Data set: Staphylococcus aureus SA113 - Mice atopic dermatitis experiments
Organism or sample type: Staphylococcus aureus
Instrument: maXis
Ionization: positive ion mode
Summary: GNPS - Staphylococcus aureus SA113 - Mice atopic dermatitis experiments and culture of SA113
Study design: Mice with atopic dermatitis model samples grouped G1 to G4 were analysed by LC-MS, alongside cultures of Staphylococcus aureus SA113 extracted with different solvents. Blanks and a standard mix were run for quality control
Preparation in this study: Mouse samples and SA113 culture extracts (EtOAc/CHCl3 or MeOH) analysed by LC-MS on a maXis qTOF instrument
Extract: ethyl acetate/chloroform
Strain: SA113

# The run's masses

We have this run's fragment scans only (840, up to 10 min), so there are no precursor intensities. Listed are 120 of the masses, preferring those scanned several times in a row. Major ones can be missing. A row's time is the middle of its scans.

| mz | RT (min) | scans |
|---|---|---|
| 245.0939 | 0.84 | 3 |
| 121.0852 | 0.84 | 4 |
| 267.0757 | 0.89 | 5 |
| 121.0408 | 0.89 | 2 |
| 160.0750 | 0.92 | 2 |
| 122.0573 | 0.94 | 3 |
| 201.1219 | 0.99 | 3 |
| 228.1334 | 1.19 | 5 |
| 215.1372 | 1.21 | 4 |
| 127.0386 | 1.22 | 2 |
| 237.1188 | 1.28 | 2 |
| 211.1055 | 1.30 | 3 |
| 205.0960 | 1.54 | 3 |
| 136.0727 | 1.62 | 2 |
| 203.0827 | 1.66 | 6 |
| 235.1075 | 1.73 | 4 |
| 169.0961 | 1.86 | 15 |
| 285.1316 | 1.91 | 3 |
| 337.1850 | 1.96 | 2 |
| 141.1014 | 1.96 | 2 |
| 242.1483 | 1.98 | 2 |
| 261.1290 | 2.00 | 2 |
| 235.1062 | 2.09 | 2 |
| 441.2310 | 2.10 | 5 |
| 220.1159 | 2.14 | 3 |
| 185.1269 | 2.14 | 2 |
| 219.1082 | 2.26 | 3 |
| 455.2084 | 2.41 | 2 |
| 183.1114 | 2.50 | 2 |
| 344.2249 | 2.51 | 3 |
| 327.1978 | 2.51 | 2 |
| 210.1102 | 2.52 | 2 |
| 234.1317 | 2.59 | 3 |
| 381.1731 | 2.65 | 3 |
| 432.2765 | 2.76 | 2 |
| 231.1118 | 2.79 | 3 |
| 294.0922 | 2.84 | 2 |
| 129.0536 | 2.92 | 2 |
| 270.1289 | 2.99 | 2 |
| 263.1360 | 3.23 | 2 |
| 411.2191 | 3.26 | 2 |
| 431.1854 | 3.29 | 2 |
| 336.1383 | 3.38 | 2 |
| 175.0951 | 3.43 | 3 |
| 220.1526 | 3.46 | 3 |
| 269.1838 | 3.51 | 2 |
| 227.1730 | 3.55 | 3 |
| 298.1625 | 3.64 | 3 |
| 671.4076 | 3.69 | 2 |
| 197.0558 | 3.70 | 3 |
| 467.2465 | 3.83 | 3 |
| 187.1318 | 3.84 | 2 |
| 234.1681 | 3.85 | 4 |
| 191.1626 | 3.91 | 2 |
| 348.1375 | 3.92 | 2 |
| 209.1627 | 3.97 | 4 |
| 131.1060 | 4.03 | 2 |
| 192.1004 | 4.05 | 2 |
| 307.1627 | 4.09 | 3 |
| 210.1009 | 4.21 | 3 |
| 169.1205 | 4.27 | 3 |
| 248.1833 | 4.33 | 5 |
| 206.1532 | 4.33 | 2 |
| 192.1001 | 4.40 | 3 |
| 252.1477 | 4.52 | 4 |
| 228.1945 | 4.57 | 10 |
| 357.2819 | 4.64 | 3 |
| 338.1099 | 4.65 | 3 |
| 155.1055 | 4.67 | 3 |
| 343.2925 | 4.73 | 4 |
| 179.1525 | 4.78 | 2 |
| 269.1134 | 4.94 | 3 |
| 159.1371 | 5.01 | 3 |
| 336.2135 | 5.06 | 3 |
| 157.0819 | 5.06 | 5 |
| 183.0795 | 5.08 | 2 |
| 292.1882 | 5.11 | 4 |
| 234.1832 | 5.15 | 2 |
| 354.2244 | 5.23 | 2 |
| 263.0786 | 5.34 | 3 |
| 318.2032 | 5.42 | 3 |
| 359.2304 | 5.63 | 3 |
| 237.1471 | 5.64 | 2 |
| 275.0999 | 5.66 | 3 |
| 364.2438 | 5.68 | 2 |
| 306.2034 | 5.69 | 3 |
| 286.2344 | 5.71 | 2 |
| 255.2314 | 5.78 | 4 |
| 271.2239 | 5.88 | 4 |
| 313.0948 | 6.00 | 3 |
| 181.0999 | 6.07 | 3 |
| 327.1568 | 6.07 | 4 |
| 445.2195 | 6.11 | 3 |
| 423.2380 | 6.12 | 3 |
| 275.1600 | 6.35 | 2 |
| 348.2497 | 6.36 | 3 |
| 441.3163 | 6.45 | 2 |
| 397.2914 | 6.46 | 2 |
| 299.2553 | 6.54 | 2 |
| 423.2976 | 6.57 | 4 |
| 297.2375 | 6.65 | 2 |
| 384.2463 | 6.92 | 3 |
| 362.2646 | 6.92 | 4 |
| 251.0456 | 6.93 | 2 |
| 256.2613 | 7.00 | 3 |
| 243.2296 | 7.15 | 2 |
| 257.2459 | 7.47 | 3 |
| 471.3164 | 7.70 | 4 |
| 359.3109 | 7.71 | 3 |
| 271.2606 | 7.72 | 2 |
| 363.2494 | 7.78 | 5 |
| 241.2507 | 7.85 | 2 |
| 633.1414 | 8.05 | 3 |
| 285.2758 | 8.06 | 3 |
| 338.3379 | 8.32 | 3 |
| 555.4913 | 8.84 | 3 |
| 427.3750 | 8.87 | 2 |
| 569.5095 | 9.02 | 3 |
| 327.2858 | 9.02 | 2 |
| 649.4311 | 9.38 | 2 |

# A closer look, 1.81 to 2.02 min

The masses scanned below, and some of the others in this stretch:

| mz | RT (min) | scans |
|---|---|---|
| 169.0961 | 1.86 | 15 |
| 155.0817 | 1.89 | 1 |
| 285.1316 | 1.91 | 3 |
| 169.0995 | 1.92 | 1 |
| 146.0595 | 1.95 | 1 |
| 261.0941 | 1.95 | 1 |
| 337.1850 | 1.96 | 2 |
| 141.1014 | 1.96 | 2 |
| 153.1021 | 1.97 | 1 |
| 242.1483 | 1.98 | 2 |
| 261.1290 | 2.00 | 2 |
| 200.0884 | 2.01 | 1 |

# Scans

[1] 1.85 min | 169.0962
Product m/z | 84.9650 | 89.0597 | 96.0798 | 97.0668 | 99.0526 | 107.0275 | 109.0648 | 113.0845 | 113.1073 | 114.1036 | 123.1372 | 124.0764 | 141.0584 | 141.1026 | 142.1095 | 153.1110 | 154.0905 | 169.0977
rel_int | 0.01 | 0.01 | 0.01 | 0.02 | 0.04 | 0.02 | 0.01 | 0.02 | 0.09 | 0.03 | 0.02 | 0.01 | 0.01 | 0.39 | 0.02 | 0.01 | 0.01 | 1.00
Composition C8H13N2O2+; not identified further.
Fragment ions:
- 169.0977: C8H13N2O2+ precursor
- 141.1026: C7H13N2O+ (loss of CO)
- 113.1073: C6H13N2+ (loss of C2O2)

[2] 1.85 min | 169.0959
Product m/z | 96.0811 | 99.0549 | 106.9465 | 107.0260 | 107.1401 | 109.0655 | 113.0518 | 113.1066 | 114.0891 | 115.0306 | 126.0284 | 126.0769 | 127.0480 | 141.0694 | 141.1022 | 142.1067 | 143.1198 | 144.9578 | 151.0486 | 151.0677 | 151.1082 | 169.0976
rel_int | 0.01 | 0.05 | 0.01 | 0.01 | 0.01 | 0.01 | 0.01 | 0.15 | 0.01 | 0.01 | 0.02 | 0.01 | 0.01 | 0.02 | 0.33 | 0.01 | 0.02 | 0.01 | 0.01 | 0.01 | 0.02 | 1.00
Ion C8H13N2O2+, likely [M+H]+ of C8H12N2O2; structure open. A better scan would help confirm this.
Fragment ions:
- 169.0976: C8H13N2O2+ precursor
- 141.1022: C7H13N2O+ (loss of CO)
- 113.1066: C6H13N2+ (loss of C2O2)
- 109.0655: C7H9O+ (loss of CH4N2O)
- 99.0549: C4H7N2O+ (loss of C4H6O)

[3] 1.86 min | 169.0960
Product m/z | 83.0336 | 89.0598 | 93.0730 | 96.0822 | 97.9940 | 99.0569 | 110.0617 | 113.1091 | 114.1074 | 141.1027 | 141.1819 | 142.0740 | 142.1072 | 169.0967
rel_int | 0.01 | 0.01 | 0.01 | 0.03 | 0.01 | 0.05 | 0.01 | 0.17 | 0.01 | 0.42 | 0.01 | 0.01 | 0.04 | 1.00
Composition C8H13N2O2+; not identified further.
Fragment ions:
- 169.0967: C8H13N2O2+ precursor
- 141.1027: C7H13N2O+ (loss of CO)
- 113.1091: C6H13N2+ (loss of C2O2)
- 99.0569: C4H7N2O+ (loss of C4H6O)
- 96.0822: C6H10N+ (loss of C2H3NO2)

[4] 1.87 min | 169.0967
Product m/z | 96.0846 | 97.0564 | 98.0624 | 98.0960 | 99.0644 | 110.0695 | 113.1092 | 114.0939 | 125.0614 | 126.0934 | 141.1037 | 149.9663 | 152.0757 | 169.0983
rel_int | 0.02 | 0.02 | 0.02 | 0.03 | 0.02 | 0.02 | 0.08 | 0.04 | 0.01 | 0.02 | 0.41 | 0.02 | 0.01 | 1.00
Ion C8H13N2O2+, likely [M+H]+ of C8H12N2O2; structure open. A better scan would help confirm this.
Fragment ions:
- 169.0983: C8H13N2O2+ precursor
- 141.1037: C7H13N2O+ (loss of CO)
- 113.1092: C6H13N2+ (loss of C2O2)
- 98.0960: C6H12N+ (loss of C2HNO2)

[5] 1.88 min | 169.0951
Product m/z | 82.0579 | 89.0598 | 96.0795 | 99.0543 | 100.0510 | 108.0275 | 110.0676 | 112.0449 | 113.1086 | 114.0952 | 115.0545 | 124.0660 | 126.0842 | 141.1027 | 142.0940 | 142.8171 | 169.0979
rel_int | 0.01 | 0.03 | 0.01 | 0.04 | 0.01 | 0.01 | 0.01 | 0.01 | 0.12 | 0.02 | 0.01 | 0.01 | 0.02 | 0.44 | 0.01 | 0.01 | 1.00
Ion C8H13N2O2+, likely [M+H]+ of C8H12N2O2; structure open.
Fragment ions:
- 169.0979: C8H13N2O2+ precursor
- 141.1027: C7H13N2O+ (loss of CO)
- 113.1086: C6H13N2+ (loss of C2O2)
- 99.0543: C4H7N2O+ (loss of C4H6O)

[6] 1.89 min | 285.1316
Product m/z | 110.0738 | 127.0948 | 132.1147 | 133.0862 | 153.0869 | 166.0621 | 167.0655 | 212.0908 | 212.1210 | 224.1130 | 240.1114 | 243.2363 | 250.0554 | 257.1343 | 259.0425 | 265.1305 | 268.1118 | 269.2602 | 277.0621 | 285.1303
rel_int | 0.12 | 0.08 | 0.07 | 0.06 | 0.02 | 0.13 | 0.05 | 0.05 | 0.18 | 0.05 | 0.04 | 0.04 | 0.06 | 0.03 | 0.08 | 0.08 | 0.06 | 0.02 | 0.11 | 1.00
Neutral losses: CH3NO to 240.1114. By mass alone: 132.1147 C5H14N3O+.

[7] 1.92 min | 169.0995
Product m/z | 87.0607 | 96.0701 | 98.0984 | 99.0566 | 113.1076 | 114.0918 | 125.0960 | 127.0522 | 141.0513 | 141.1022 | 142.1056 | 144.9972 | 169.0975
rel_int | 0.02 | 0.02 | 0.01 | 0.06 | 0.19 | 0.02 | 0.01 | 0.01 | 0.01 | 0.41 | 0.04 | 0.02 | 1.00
By mass alone: 99.0566 C4H7N2O+.

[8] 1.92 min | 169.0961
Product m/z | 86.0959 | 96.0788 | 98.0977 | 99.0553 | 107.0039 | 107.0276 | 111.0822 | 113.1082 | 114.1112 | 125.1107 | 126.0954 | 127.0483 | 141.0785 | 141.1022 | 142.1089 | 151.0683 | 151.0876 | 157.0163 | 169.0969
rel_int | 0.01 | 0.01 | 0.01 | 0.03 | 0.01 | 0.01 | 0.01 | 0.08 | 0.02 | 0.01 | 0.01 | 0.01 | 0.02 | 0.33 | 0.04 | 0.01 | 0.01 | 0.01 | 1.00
Composition C8H13N2O2+; not identified further.
Fragment ions:
- 169.0969: C8H13N2O2+ precursor
- 141.1022: C7H13N2O+ (loss of CO)
- 113.1082: C6H13N2+ (loss of C2O2)
- 99.0553: C4H7N2O+ (loss of C4H6O)

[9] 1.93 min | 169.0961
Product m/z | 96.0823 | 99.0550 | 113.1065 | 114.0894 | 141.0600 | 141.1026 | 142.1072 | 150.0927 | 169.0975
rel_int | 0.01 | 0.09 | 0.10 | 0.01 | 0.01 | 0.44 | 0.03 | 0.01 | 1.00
Composition C8H13N2O2+; not identified further.
Fragment ions:
- 169.0975: C8H13N2O2+ precursor
- 141.1026: C7H13N2O+ (loss of CO)
- 113.1065: C6H13N2+ (loss of C2O2)
- 99.0550: C4H7N2O+ (loss of C4H6O)

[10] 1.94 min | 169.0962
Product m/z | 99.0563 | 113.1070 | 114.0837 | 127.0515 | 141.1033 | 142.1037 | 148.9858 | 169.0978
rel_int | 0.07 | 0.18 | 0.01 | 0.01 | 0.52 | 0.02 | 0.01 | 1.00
Composition C8H13N2O2+; not identified further.
Fragment ions:
- 169.0978: C8H13N2O2+ precursor
- 141.1033: C7H13N2O+ (loss of CO)
- 113.1070: C6H13N2+ (loss of C2O2)
- 99.0563: C4H7N2O+ (loss of C4H6O)

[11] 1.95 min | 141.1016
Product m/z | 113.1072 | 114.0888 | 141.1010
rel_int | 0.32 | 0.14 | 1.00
Composition C7H13N2O+; not identified further. Possibly formed in the source.
Fragment ions:
- 141.1010: C7H13N2O+ precursor
- 113.1072: C6H13N2+ (loss of CO)

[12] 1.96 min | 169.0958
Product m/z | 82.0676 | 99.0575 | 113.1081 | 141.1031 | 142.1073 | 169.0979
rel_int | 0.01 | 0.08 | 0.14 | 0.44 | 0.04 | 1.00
Ion C8H13N2O2+, likely [M+H]+ of C8H12N2O2; structure open. A better scan would help confirm this.
Fragment ions:
- 169.0979: C8H13N2O2+ precursor
- 141.1031: C7H13N2O+ (loss of CO)
- 113.1081: C6H13N2+ (loss of C2O2)

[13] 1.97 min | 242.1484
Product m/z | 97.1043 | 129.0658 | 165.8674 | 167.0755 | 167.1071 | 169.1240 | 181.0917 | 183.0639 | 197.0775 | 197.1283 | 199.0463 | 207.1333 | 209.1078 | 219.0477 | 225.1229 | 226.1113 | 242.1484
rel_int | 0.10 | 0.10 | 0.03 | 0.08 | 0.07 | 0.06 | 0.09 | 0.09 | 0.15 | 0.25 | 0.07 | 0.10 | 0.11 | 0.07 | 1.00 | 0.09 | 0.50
[M+H]+ of C11H19N3O3; a weak lead is CC(C)CC1NC(=O)C(CCC(N)=O)NC1=O or something close to it. Likely class: Carboxylic acids and derivatives. A better scan would help confirm this.
Fragment ions:
- 242.1484: C11H20N3O3+ precursor
- 225.1229: C11H17N2O3+ (loss of NH3)
- 197.1283: C10H17N2O2+ (loss of CH3NO)
- 169.1240: C10H17O2+ (loss of CH3N3O)
- 167.1071: C10H15O2+ (loss of CH5N3O)
- 129.0658: C5H9N2O2+ (loss of C6H11NO)

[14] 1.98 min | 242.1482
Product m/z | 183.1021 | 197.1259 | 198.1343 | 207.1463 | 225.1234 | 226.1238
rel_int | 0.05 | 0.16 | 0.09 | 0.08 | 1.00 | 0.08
Candidate ion formulas, none certain: C11H20N3O3+, score 0.70. If right, neutral C11H19N3O3, [M+H]+. Assuming C11H20N3O3+: fragments: 225.1234 C11H17N2O3+, 183.1021 C10H15O3+. Neutral losses: NH3 to 225.1234.

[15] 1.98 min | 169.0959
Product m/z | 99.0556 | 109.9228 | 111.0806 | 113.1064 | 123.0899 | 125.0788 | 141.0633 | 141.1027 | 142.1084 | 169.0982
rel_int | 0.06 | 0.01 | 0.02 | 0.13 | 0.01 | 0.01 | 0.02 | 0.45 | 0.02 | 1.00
Ion C8H13N2O2+, likely [M+H]+ of C8H12N2O2; structure open.
Fragment ions:
- 169.0982: C8H13N2O2+ precursor
- 141.1027: C7H13N2O+ (loss of CO)
- 113.1064: C6H13N2+ (loss of C2O2)
- 111.0806: C7H11O+ (loss of CH2N2O)
- 99.0556: C4H7N2O+ (loss of C4H6O)

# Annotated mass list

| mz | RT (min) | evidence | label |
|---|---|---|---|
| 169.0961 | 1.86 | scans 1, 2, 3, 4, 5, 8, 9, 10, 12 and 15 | probably C8H12N2O2 [M+H]+ |
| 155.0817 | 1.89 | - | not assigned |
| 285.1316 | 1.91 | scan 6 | not assigned |
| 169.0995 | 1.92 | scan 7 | not assigned |
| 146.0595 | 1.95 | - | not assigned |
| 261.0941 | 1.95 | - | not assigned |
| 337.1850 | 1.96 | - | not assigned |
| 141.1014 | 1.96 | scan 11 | probably C7H13N2O+ |
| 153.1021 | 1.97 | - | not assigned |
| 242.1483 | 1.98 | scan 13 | tentatively CC(C)CC1NC(=O)C(CCC(N)=O)NC1=O or an isomer, C11H19N3O3 [M+H]+ |
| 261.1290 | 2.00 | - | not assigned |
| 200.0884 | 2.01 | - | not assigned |